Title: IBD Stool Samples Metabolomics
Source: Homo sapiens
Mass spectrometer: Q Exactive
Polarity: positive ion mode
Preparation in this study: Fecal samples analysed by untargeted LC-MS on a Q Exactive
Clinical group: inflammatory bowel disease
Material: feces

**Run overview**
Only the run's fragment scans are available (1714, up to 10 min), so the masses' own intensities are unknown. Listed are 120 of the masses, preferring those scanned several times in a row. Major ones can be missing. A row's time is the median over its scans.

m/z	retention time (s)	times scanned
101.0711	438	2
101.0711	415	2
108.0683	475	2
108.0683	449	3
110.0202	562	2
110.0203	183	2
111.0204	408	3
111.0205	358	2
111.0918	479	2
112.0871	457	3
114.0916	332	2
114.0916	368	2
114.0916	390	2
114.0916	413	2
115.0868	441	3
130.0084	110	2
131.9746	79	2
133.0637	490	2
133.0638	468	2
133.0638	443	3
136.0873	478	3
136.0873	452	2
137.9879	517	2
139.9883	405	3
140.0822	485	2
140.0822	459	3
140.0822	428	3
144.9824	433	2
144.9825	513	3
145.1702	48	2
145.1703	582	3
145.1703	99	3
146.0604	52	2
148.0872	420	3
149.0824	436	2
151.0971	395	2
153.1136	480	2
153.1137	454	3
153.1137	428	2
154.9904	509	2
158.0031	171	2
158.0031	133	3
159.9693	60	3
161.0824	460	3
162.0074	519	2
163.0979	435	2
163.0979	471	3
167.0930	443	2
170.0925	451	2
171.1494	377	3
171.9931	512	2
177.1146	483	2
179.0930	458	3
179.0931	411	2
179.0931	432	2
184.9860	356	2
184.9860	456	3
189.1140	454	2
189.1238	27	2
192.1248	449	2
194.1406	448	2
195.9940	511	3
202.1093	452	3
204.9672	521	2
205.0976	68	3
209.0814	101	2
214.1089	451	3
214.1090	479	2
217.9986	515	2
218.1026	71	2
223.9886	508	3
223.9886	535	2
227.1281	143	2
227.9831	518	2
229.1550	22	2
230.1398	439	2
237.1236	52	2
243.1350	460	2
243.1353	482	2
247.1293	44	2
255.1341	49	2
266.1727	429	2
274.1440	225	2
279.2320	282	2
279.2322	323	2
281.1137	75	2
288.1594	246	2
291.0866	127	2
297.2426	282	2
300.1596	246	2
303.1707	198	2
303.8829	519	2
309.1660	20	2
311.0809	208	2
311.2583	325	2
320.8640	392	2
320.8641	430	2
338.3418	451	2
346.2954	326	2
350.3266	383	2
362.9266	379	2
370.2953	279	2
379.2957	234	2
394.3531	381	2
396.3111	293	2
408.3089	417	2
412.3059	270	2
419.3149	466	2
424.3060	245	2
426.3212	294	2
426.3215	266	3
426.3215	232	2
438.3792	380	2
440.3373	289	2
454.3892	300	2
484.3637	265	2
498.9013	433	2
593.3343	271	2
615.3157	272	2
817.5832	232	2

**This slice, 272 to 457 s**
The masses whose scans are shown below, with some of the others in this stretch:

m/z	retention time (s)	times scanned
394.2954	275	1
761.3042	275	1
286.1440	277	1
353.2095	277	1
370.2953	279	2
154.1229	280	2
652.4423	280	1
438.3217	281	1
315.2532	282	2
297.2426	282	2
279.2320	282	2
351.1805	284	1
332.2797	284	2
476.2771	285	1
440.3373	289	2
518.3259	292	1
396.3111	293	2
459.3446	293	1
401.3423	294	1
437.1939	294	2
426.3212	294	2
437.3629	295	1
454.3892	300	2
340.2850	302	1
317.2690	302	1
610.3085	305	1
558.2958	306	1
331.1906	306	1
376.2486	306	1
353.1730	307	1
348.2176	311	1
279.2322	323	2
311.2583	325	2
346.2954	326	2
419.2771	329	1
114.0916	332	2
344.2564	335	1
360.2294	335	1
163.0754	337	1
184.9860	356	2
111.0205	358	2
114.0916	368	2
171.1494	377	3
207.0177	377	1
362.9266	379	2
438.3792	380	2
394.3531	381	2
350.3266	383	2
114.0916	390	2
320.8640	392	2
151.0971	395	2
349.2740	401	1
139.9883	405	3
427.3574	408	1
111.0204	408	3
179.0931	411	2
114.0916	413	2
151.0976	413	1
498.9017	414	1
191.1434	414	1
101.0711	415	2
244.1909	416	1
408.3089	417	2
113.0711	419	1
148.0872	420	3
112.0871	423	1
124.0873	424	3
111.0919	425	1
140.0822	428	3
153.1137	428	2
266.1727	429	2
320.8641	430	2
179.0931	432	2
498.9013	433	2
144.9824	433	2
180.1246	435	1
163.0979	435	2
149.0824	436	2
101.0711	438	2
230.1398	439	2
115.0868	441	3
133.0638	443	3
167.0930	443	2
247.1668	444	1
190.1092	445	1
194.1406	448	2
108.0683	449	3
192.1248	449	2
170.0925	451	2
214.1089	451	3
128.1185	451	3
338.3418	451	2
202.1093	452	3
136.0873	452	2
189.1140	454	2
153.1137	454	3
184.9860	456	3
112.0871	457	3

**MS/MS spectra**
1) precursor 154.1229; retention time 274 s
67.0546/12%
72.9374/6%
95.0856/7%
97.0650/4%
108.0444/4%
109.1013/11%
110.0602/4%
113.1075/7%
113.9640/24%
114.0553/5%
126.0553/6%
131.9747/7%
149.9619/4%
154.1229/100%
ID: Best ion formula, uncertain: C9H16NO+.

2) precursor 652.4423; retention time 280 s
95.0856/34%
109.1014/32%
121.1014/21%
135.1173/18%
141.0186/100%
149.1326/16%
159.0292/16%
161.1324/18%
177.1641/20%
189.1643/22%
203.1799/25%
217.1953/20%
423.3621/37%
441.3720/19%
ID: C36H62NO9+; most likely C36H58O9 as [M+NH4]+. No structure assigned.
Peak assignments: m/z 441.3720 C30H49O2+; m/z 423.3621 C30H47O+; m/z 217.1953 C16H25+; m/z 203.1799 C15H23+; m/z 189.1643 C14H21+; m/z 177.1641 C13H21+; m/z 161.1324 C12H17+; m/z 159.0292 C6H7O5+; m/z 149.1326 C11H17+; m/z 141.0186 C6H5O4+; m/z 135.1173 C10H15+; m/z 121.1014 C9H13+; m/z 109.1014 C8H13+; m/z 95.0856 C7H11+

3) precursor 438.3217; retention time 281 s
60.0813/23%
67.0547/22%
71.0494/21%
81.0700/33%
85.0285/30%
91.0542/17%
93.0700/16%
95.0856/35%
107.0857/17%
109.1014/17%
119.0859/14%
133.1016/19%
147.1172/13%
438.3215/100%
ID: Lipid: CAR 18:3;O (C25H43NO5, [M+H]+).
Peak assignments: m/z 438.3215 precursor; m/z 147.1172 C11H15+; m/z 133.1016 C10H13+; m/z 119.0859 C9H11+; m/z 109.1014 C8H13+; m/z 107.0857 C8H11+; m/z 95.0856 C7H11+; m/z 93.0700 C7H9+; m/z 91.0542 C7H7+; m/z 85.0285 C4H5O2+; m/z 81.0700 C6H9+; m/z 71.0494 C4H7O+; m/z 67.0547 C5H7+; m/z 60.0813 C3H10N+

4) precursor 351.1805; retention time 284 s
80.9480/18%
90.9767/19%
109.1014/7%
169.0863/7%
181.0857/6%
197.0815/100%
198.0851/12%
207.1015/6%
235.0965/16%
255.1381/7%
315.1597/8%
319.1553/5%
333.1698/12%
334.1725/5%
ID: Best ion formula, uncertain: C19H27O6+.
Peak assignments: m/z 333.1698 C19H25O5+; m/z 319.1553 C18H23O5+; m/z 315.1597 C19H23O4+; m/z 255.1381 C17H19O2+; m/z 235.0965 C13H15O4+; m/z 207.1015 C12H15O3+; m/z 197.0815 C10H13O4+; m/z 181.0857 C10H13O3+; m/z 169.0863 C9H13O3+; m/z 109.1014 C8H13+

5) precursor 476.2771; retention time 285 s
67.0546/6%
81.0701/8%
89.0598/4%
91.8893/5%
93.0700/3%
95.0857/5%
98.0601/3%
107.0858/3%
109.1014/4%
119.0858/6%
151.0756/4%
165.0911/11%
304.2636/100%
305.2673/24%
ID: Elutes with scan 3, and the two masses fit one molecule, C25H43NO5, as [M+H]+ there and [M+K]+ here. Without that clue: [M+H]+ of C23H42NO7P; a weak lead is GP-NAE 18:3, CCC=CCC=CCC=CCCCCCCCC(=O)NCCOP(=O)(O)OCC(O)CO or something close to it. Class: Glycerophospholipids.
Peak assignments: m/z 304.2636 C20H34NO+; m/z 165.0911 C10H13O2+; m/z 151.0756 C9H11O2+; m/z 119.0858 C9H11+; m/z 109.1014 C8H13+; m/z 95.0857 C7H11+; m/z 89.0598 C4H9O2+; m/z 81.0701 C6H9+; m/z 67.0546 C5H7+

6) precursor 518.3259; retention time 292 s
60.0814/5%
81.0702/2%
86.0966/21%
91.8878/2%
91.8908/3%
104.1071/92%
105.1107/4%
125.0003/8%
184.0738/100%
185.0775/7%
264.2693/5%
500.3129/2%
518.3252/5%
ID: [M+H]+ of LPC 18:3, C26H48NO7P (rule-based lipid annotation).
Peak assignments: m/z 518.3252 precursor; m/z 264.2693 C18H34N+; m/z 184.0738 C5H15NO4P+; m/z 125.0003 C2H6O4P+; m/z 104.1071 C5H14NO+; m/z 86.0966 C5H12N+; m/z 60.0814 C3H10N+

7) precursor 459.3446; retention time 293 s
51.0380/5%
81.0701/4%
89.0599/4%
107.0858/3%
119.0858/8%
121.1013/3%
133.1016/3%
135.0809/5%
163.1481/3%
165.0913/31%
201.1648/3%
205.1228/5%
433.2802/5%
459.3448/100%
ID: C27H48NaO4+; most likely C27H48O4 as [M+Na]+. No structure assigned. Class: Steroids and steroid derivatives. Another ion of the same compound would help confirm this.
Peak assignments: m/z 459.3448 precursor; m/z 205.1228 C13H17O2+; m/z 201.1648 C15H21+; m/z 165.0913 C10H13O2+; m/z 163.1481 C12H19+; m/z 135.0809 C9H11O+; m/z 133.1016 C10H13+; m/z 121.1013 C9H13+; m/z 119.0858 C9H11+; m/z 107.0858 C8H11+; m/z 81.0701 C6H9+

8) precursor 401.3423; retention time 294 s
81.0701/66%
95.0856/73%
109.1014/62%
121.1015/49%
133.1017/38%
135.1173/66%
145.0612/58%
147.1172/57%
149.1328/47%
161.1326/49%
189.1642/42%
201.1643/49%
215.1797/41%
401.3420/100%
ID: Composition C27H45O2+; not identified further.
Peak assignments: m/z 401.3420 precursor; m/z 215.1797 C16H23+; m/z 201.1643 C15H21+; m/z 189.1642 C14H21+; m/z 161.1326 C12H17+; m/z 149.1328 C11H17+; m/z 147.1172 C11H15+; m/z 135.1173 C10H15+; m/z 133.1017 C10H13+; m/z 121.1015 C9H13+; m/z 109.1014 C8H13+; m/z 95.0856 C7H11+; m/z 81.0701 C6H9+

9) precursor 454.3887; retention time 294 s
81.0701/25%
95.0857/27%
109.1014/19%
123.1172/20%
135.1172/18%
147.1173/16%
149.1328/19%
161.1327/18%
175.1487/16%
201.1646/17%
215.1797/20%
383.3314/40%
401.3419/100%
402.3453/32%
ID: C27H52NO4+; most likely C27H48O4 as [M+NH4]+. No structure assigned. Class: Steroids and steroid derivatives.
Peak assignments: m/z 401.3419 C27H45O2+; m/z 383.3314 C27H43O+; m/z 215.1797 C16H23+; m/z 201.1646 C15H21+; m/z 175.1487 C13H19+; m/z 161.1327 C12H17+; m/z 149.1328 C11H17+; m/z 147.1173 C11H15+; m/z 135.1172 C10H15+; m/z 123.1172 C9H15+; m/z 109.1014 C8H13+; m/z 95.0857 C7H11+; m/z 81.0701 C6H9+

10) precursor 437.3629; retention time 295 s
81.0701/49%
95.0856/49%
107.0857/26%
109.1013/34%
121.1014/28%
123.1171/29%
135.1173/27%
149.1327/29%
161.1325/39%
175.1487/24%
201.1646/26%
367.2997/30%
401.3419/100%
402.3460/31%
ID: Appears at about the same time as scan 7, and the two masses fit one molecule, C27H48O4, as [M+Na]+ there and [M+H]+ here. The ion is then C27H49O4+.
Peak assignments: m/z 401.3419 C27H45O2+; m/z 201.1646 C15H21+; m/z 175.1487 C13H19+; m/z 161.1325 C12H17+; m/z 149.1327 C11H17+; m/z 135.1173 C10H15+; m/z 123.1171 C9H15+; m/z 121.1014 C9H13+; m/z 109.1013 C8H13+; m/z 107.0857 C8H11+; m/z 95.0856 C7H11+

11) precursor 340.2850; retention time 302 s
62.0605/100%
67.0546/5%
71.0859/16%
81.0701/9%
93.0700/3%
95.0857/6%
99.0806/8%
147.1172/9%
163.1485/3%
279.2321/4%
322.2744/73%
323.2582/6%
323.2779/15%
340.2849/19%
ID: Composition C20H38NO3+; not identified further. Class: Organonitrogen compounds.
Peak assignments: m/z 340.2849 precursor; m/z 323.2582 C20H35O3+; m/z 322.2744 C20H36NO2+; m/z 279.2321 C18H31O2+; m/z 147.1172 C11H15+; m/z 99.0806 C6H11O+; m/z 95.0857 C7H11+; m/z 81.0701 C6H9+; m/z 71.0859 C5H11+; m/z 67.0546 C5H7+; m/z 62.0605 C2H8NO+

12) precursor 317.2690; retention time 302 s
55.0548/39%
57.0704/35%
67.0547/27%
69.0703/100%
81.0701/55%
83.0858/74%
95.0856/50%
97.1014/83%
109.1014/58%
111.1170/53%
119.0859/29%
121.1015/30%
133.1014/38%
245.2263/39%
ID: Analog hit: Methyl 12-hydroxyoctadecanoate | CCCCCCC(O)CCCCCCCCCCC(=O)OC | [M+H]+ | delta +1.9793 | +O -CH2. That gives C18H36O4 ([M+H]+). Treat the relationship as a lead only.
Peak assignments: m/z 121.1015 C9H13+; m/z 111.1170 C8H15+; m/z 109.1014 C8H13+; m/z 97.1014 C7H13+; m/z 95.0856 C7H11+; m/z 83.0858 C6H11+; m/z 81.0701 C6H9+; m/z 69.0703 C5H9+; m/z 67.0547 C5H7+; m/z 57.0704 C4H9+; m/z 55.0548 C4H7+

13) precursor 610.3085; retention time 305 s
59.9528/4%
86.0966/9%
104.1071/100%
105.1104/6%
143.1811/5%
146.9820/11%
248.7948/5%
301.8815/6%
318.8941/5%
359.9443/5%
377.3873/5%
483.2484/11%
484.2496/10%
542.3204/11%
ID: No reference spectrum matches. No formula scored well. Low-mass fragments fit 104.1071 C5H14NO+, 86.0966 C5H12N+. Often a marker: 104.1071 (choline); isomers are possible.

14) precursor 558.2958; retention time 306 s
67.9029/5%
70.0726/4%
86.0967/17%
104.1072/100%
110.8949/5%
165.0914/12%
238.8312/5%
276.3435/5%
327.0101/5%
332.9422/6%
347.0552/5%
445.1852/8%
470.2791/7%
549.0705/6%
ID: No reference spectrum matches. No formula scored well. Low-mass fragments fit 104.1072 C5H14NO+, 86.0967 C5H12N+. Often a marker: 104.1072 (choline), 86.0967 (leucine or isoleucine immonium); isomers are possible.

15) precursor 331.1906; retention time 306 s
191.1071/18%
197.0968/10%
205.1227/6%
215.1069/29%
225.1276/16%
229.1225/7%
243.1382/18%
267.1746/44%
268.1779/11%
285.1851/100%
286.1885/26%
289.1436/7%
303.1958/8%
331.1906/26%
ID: Level 2: carnosol | C20H26O4 | [M+H]+ | CC(C)c1cc2c(c(O)c1O)C13CCCC(C)(C)C1CC2OC3=O. Class: Lipids and lipid-like molecules / Prenol lipids.
Peak assignments: m/z 331.1906 precursor; m/z 303.1958 C19H27O3+; m/z 289.1436 C17H21O4+; m/z 285.1851 C19H25O2+; m/z 267.1746 C19H23O+; m/z 243.1382 C16H19O2+; m/z 229.1225 C15H17O2+; m/z 225.1276 C16H17O+; m/z 215.1069 C14H15O2+; m/z 205.1227 C13H17O2+; m/z 197.0968 C14H13O+; m/z 191.1071 C12H15O2+

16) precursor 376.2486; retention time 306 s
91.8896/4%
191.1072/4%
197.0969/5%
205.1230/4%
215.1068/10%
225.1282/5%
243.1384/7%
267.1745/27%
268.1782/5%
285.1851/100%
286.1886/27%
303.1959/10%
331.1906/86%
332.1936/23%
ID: Composition C22H34NO4+; not identified further. Class: Prenol lipids.
Peak assignments: m/z 331.1906 C20H27O4+; m/z 303.1959 C19H27O3+; m/z 285.1851 C19H25O2+; m/z 267.1745 C19H23O+; m/z 243.1384 C16H19O2+; m/z 215.1068 C14H15O2+; m/z 205.1230 C13H17O2+; m/z 197.0969 C14H13O+

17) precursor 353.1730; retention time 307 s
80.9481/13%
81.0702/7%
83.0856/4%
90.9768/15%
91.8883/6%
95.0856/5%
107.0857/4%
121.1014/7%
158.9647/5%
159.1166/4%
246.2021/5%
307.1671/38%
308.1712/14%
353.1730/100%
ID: Comes out with scan 15, and together they fit one molecule, C20H26O4, as [M+H]+ there and [M+Na]+ here. That would make the ion C20H26NaO4+.
Ranked candidates for C20H26O4 [M+Na]+: CC(C)C1=CC2=C(C(=O)C1=O)C1(OC=O)CCCC(C)(C)C1CC2 (12%); CC12CCC3C(CC(=O)C4=CC(OC=O)CCC43C)C1CCC2=O (7%); CC12CC(OC=O)C3C(CCC4=CC(=O)CCC43C)C1CCC2=O (5%); something else (76%)
Peak assignments: m/z 353.1730 precursor; m/z 307.1671 C19H24NaO2+; m/z 159.1166 C12H15+; m/z 121.1014 C9H13+; m/z 107.0857 C8H11+; m/z 95.0856 C7H11+; m/z 83.0856 C6H11+; m/z 81.0702 C6H9+

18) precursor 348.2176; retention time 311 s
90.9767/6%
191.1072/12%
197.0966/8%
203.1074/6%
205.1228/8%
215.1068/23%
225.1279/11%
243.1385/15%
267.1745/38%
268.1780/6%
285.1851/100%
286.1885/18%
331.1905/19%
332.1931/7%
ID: Likely Carnosol, CC(C)c1cc2c(c(O)c1O)C13CCCC(C)(C)C1CC2OC3=O or a close isomer (C20H26O4, [M+NH4]+).
Ranked candidates for C20H26O4 [M+NH4]+: Carnosol, CC(C)c1cc2c(c(O)c1O)C13CCCC(C)(C)C1CC2OC3=O (48%); CC(C)c1cc(O)c2c(c1O)C1CC3C(C)(C)CCCC23C(=O)O1 (12%); CC(C)c1c(O)cc2c(c1O)C1CC3C(C)(C)CCCC23C(=O)O1 (5%); something else (35%)
Peak assignments: m/z 331.1905 C20H27O4+; m/z 285.1851 C19H25O2+; m/z 267.1745 C19H23O+; m/z 243.1385 C16H19O2+; m/z 215.1068 C14H15O2+; m/z 205.1228 C13H17O2+; m/z 203.1074 C13H15O2+; m/z 191.1072 C12H15O2+

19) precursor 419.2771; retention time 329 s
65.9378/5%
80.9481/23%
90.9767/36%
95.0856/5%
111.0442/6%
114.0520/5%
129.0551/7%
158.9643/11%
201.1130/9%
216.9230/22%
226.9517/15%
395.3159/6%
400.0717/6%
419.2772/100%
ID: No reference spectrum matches. No formula scored well. Low-mass fragments fit 129.0551 C6H9O3+, 111.0442 C6H7O2+, 95.0856 C7H11+.

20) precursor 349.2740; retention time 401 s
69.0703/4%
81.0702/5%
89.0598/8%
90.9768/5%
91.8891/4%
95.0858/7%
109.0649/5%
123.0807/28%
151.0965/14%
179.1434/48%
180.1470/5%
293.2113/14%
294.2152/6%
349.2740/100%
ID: Composition C22H37O3+; not identified further.
Peak assignments: m/z 349.2740 precursor; m/z 293.2113 C18H29O3+; m/z 179.1434 C12H19O+; m/z 123.0807 C8H11O+; m/z 109.0649 C7H9O+; m/z 95.0858 C7H11+; m/z 81.0702 C6H9+; m/z 69.0703 C5H9+

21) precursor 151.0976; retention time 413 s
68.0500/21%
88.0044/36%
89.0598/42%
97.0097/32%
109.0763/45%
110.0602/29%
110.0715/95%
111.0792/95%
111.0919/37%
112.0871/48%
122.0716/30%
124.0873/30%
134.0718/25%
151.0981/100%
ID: Composition C7H11N4+; not identified further.
Peak assignments: m/z 151.0981 precursor; m/z 134.0718 C7H8N3+; m/z 124.0873 C6H10N3+; m/z 122.0716 C6H8N3+; m/z 112.0871 C5H10N3+; m/z 111.0919 C6H11N2+; m/z 110.0715 C5H8N3+; m/z 109.0763 C6H9N2+; m/z 68.0500 C4H6N+

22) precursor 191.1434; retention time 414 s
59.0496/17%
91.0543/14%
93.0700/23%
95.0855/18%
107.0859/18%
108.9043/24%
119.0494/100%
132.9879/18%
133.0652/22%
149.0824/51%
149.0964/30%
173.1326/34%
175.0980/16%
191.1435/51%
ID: Composition C13H19O+; not identified further.
Peak assignments: m/z 191.1435 precursor; m/z 173.1326 C13H17+; m/z 149.0964 C10H13O+; m/z 133.0652 C9H9O+; m/z 119.0494 C8H7O+; m/z 107.0859 C8H11+; m/z 95.0855 C7H11+; m/z 93.0700 C7H9+; m/z 91.0543 C7H7+; m/z 59.0496 C3H7O+

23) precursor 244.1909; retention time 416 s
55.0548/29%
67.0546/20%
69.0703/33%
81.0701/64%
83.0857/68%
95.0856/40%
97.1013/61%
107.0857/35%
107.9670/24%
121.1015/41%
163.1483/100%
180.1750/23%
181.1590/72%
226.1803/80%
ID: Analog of Brassylic acid (O=C(O)CCCCCCCCCCCC(=O)O); mass difference -0.9840, +HN -O. Formula C13H25NO3, [M+H]+. Most simply O replaced by NH (such as acid to amide), position undetermined. The link is tentative.
Peak assignments: m/z 226.1803 C13H24NO2+; m/z 181.1590 C12H21O+; m/z 180.1750 C12H22N+; m/z 163.1483 C12H19+; m/z 121.1015 C9H13+; m/z 107.0857 C8H11+; m/z 97.1013 C7H13+; m/z 95.0856 C7H11+; m/z 83.0857 C6H11+; m/z 81.0701 C6H9+; m/z 69.0703 C5H9+; m/z 67.0546 C5H7+; m/z 55.0548 C4H7+

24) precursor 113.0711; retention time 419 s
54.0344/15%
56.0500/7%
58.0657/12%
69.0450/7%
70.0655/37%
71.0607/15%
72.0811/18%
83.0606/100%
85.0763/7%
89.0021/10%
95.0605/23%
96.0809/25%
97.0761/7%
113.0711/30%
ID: C5H9N2O+; most likely C5H8N2O as [M+H]+. No structure assigned.
Peak assignments: m/z 113.0711 precursor; m/z 95.0605 C5H7N2+; m/z 85.0763 C4H9N2+; m/z 83.0606 C4H7N2+; m/z 71.0607 C3H7N2+; m/z 70.0655 C4H8N+; m/z 69.0450 C3H5N2+; m/z 58.0657 C3H8N+; m/z 56.0500 C3H6N+; m/z 54.0344 C3H4N+

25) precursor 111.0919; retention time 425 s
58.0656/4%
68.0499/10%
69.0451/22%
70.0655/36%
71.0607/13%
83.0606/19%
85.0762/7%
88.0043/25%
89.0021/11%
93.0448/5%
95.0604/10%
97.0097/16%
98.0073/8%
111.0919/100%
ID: Composition C6H11N2+; not identified further.
Peak assignments: m/z 111.0919 precursor; m/z 95.0604 C5H7N2+; m/z 85.0762 C4H9N2+; m/z 83.0606 C4H7N2+; m/z 71.0607 C3H7N2+; m/z 70.0655 C4H8N+; m/z 69.0451 C3H5N2+; m/z 68.0499 C4H6N+; m/z 58.0656 C3H8N+

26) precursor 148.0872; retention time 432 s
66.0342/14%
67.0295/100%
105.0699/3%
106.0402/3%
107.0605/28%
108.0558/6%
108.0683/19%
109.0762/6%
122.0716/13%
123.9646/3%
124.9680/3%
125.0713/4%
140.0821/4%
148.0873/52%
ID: Composition C8H10N3+; not identified further.
Peak assignments: m/z 148.0873 precursor; m/z 122.0716 C6H8N3+; m/z 109.0762 C6H9N2+; m/z 108.0683 C6H8N2+•; m/z 108.0558 C5H6N3+; m/z 107.0605 C6H7N2+; m/z 67.0295 C3H3N2+; m/z 66.0342 C4H4N+

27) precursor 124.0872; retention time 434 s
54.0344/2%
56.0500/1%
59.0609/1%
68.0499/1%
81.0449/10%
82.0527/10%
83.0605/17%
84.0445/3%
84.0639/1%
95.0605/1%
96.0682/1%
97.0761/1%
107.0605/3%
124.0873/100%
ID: Composition C6H10N3+; not identified further.
Peak assignments: m/z 124.0873 precursor; m/z 107.0605 C6H7N2+; m/z 97.0761 C5H9N2+; m/z 95.0605 C5H7N2+; m/z 83.0605 C4H7N2+; m/z 81.0449 C4H5N2+; m/z 68.0499 C4H6N+; m/z 59.0609 C2H7N2+; m/z 56.0500 C3H6N+; m/z 54.0344 C3H4N+

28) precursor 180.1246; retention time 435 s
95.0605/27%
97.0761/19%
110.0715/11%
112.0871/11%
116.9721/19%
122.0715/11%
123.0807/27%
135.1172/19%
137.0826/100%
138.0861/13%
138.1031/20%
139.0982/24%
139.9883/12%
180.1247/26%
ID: Composition C8H14N5+; not identified further.
Peak assignments: m/z 180.1247 precursor; m/z 139.0982 C6H11N4+; m/z 138.1031 C7H12N3+; m/z 137.0826 C6H9N4+; m/z 122.0715 C6H8N3+; m/z 112.0871 C5H10N3+; m/z 110.0715 C5H8N3+; m/z 97.0761 C5H9N2+; m/z 95.0605 C5H7N2+

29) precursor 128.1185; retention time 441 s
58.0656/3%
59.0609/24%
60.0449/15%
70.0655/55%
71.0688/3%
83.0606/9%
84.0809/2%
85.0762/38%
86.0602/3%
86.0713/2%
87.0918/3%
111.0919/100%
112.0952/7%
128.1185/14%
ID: Composition C6H14N3+; not identified further.
Ranked candidates for C6H13N3 [M+H]+: 2-(2-methyl-4,5-dihydroimidazol-1-yl)ethanamine, CC1=NCCN1CCN (10%); something else (90%)
Peak assignments: m/z 128.1185 precursor; m/z 111.0919 C6H11N2+; m/z 85.0762 C4H9N2+; m/z 83.0606 C4H7N2+; m/z 70.0655 C4H8N+; m/z 59.0609 C2H7N2+

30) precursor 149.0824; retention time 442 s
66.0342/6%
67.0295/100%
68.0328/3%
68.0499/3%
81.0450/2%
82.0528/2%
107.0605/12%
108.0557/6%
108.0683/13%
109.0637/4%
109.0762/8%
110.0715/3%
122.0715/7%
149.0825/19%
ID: Composition C7H9N4+; not identified further.
Peak assignments: m/z 149.0825 precursor; m/z 122.0715 C6H8N3+; m/z 109.0762 C6H9N2+; m/z 108.0683 C6H8N2+•; m/z 108.0557 C5H6N3+; m/z 107.0605 C6H7N2+; m/z 67.0295 C3H3N2+; m/z 66.0342 C4H4N+

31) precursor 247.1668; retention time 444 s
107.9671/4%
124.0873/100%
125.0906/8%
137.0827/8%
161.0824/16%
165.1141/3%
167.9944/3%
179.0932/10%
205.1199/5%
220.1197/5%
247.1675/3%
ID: Composition C12H19N6+; not identified further.
Peak assignments: m/z 247.1675 precursor; m/z 205.1199 C9H13N6+; m/z 161.0824 C8H9N4+; m/z 137.0827 C6H9N4+; m/z 124.0873 C6H10N3+

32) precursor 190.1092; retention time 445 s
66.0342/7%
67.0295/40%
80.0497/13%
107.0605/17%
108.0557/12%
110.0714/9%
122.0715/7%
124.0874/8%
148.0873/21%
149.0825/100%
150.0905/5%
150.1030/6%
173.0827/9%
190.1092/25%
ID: Composition C9H12N5+; not identified further.
Peak assignments: m/z 190.1092 precursor; m/z 173.0827 C9H9N4+; m/z 150.1030 C8H12N3+; m/z 149.0825 C7H9N4+; m/z 148.0873 C8H10N3+; m/z 124.0874 C6H10N3+; m/z 122.0715 C6H8N3+; m/z 110.0714 C5H8N3+; m/z 108.0557 C5H6N3+; m/z 107.0605 C6H7N2+; m/z 80.0497 C5H6N+; m/z 67.0295 C3H3N2+; m/z 66.0342 C4H4N+

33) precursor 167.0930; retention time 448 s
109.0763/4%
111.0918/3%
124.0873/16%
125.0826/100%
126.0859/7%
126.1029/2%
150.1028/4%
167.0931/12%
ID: Composition C7H11N4O+; not identified further. Class: Organonitrogen compounds.
Peak assignments: m/z 167.0931 precursor; m/z 125.0826 C5H9N4+; m/z 124.0873 C6H10N3+

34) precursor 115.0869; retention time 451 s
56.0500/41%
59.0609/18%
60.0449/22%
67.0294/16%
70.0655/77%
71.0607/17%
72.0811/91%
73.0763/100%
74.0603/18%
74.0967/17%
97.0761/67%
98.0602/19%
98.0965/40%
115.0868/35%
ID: C5H11N2O+; most likely C5H10N2O as [M+H]+. No structure assigned.
Peak assignments: m/z 115.0868 precursor; m/z 98.0602 C5H8NO+; m/z 97.0761 C5H9N2+; m/z 74.0603 C3H8NO+; m/z 73.0763 C3H9N2+; m/z 72.0811 C4H10N+; m/z 71.0607 C3H7N2+; m/z 70.0655 C4H8N+; m/z 67.0294 C3H3N2+; m/z 60.0449 C2H6NO+; m/z 59.0609 C2H7N2+; m/z 56.0500 C3H6N+

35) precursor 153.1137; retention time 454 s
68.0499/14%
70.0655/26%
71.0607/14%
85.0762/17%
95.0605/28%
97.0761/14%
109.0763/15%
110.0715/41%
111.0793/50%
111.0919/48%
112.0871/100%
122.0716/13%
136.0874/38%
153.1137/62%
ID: Composition C7H13N4+; not identified further.
Peak assignments: m/z 153.1137 precursor; m/z 136.0874 C7H10N3+; m/z 122.0716 C6H8N3+; m/z 112.0871 C5H10N3+; m/z 111.0919 C6H11N2+; m/z 110.0715 C5H8N3+; m/z 109.0763 C6H9N2+; m/z 97.0761 C5H9N2+; m/z 95.0605 C5H7N2+; m/z 85.0762 C4H9N2+; m/z 71.0607 C3H7N2+; m/z 70.0655 C4H8N+; m/z 68.0499 C4H6N+

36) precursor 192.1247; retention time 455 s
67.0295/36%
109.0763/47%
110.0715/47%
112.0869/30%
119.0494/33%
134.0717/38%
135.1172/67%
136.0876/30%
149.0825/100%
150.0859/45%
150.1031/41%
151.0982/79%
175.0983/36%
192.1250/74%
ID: Composition C9H14N5+; not identified further.
Peak assignments: m/z 192.1250 precursor; m/z 175.0983 C9H11N4+; m/z 151.0982 C7H11N4+; m/z 150.1031 C8H12N3+; m/z 149.0825 C7H9N4+; m/z 136.0876 C7H10N3+; m/z 134.0717 C7H8N3+; m/z 112.0869 C5H10N3+; m/z 110.0715 C5H8N3+; m/z 109.0763 C6H9N2+; m/z 67.0295 C3H3N2+

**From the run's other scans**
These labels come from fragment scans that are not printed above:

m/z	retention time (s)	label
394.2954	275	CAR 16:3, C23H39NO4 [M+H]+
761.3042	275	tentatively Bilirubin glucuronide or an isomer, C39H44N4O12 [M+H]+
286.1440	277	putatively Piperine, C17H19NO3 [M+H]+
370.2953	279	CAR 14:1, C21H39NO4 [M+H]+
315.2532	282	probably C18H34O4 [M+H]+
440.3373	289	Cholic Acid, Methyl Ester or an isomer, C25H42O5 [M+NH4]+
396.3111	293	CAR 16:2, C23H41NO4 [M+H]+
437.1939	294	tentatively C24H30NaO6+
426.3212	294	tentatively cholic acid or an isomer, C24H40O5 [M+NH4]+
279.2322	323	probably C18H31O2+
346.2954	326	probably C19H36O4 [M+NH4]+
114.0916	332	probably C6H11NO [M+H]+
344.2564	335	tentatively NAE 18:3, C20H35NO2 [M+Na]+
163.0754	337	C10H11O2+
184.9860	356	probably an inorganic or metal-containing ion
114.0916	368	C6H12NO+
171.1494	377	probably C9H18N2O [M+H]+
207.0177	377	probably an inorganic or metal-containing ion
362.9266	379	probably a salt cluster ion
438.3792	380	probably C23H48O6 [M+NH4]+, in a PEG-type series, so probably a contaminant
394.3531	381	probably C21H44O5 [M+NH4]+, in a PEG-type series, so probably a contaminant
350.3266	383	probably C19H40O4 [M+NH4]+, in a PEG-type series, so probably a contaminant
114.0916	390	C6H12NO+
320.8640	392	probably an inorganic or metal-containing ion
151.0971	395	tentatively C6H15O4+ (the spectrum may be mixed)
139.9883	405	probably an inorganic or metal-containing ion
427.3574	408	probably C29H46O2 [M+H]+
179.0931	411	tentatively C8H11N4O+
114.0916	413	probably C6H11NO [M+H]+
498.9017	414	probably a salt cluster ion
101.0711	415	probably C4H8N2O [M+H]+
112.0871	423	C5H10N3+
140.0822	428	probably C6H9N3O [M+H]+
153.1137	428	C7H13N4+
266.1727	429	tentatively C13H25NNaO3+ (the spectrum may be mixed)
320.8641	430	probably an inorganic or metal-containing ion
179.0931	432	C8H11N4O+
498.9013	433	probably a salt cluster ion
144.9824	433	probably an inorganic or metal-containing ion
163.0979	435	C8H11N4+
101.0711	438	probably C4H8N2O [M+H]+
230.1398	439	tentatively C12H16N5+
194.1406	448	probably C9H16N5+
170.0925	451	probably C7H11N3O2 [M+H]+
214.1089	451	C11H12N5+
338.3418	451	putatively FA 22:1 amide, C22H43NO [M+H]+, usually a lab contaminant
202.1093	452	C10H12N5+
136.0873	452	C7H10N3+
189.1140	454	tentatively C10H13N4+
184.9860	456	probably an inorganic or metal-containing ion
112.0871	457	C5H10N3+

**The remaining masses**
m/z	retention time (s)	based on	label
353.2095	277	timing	probably [M+K]+ of the molecule that gives 315.2532 (C18H34O4)
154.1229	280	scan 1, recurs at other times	tentatively C9H16NO+ (perhaps background, or a peak's tail)
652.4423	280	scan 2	probably C36H58O9 [M+NH4]+
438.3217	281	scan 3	CAR 18:3;O, C25H43NO5 [M+H]+
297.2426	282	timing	probably [M+H-H2O]+ of the molecule that gives 315.2532 (C18H34O4)
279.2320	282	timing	probably [M+H-2H2O]+ of the molecule that gives 315.2532 (C18H34O4)
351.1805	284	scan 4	tentatively C19H27O6+
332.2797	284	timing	probably [M+NH4]+ of the molecule that gives 315.2532 (C18H34O4)
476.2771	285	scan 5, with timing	tentatively GP-NAE 18:3 or an isomer, C23H42NO7P [M+H]+, though it may just be [M+K]+ of the molecule that gives 438.3217 (CAR 18:3;O)
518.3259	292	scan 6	LPC 18:3, C26H48NO7P [M+H]+
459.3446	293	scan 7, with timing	probably [M+Na]+ of the molecule that gives 437.3629 (C27H48O4)
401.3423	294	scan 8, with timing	probably [M+H-2H2O]+ of the molecule that gives 437.3629 (C27H48O4)
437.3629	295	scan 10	probably C27H48O4 [M+H]+
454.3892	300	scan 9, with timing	probably [M+NH4]+ of the molecule that gives 437.3629 (C27H48O4)
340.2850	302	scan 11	C20H38NO3+
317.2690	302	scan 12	probably C18H36O4 [M+H]+
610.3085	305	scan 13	unlabelled
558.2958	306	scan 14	unlabelled
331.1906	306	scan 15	putatively carnosol, C20H26O4 [M+H]+
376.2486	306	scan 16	C22H34NO4+
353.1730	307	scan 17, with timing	probably [M+Na]+ of the molecule that gives 331.1906 (putatively carnosol)
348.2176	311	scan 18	likely Carnosol or an isomer, C20H26O4 [M+NH4]+
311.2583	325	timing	probably [M+H-H2O]+ of the molecule that gives 346.2954 (C19H36O4)
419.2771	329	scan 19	unlabelled
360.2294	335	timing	probably [M+K]+ of the molecule that gives 344.2564 (tentatively NAE 18:3)
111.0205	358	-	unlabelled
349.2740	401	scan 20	C22H37O3+
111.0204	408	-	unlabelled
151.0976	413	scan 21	C7H11N4+
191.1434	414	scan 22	C13H19O+
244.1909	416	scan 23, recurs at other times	probably C13H25NO3 [M+H]+ (perhaps background, or a peak's tail)
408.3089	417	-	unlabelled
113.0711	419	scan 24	probably C5H8N2O [M+H]+
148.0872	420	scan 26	C8H10N3+
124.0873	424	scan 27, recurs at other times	C6H10N3+ (perhaps background, or a peak's tail)
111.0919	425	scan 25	C6H11N2+
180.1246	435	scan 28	C8H14N5+
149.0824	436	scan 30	C7H9N4+
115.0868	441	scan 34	probably C5H10N2O [M+H]+
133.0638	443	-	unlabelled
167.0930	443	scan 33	C7H11N4O+
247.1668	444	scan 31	C12H19N6+
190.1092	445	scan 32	C9H12N5+
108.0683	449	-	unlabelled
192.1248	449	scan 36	C9H14N5+
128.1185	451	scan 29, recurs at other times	C6H14N3+ (perhaps background, or a peak's tail)
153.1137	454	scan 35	C7H13N4+

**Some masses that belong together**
- At 282 s, 5 masses probably come from one molecule, C18H34O4: 315.2532 [M+H]+, 332.2797 [M+NH4]+, 353.2095 [M+K]+, 297.2426 [M+H-H2O]+ and 279.2320 [M+H-2H2O]+.
- At 295 s, 4 masses probably come from one molecule, C27H48O4: 437.3629 [M+H]+, 459.3446 [M+Na]+, 454.3892 [M+NH4]+ and 401.3423 [M+H-2H2O]+.
- At 306 s, 2 masses probably come from one molecule, putatively carnosol (C20H26O4): 331.1906 [M+H]+ and 353.1730 [M+Na]+.
- At 326 s, 2 masses probably come from one molecule, C19H36O4: 346.2954 [M+NH4]+ and 311.2583 [M+H-H2O]+.
- At 335 s, 2 masses probably come from one molecule, tentatively NAE 18:3 (C20H35NO2): 344.2564 [M+Na]+ and 360.2294 [M+K]+.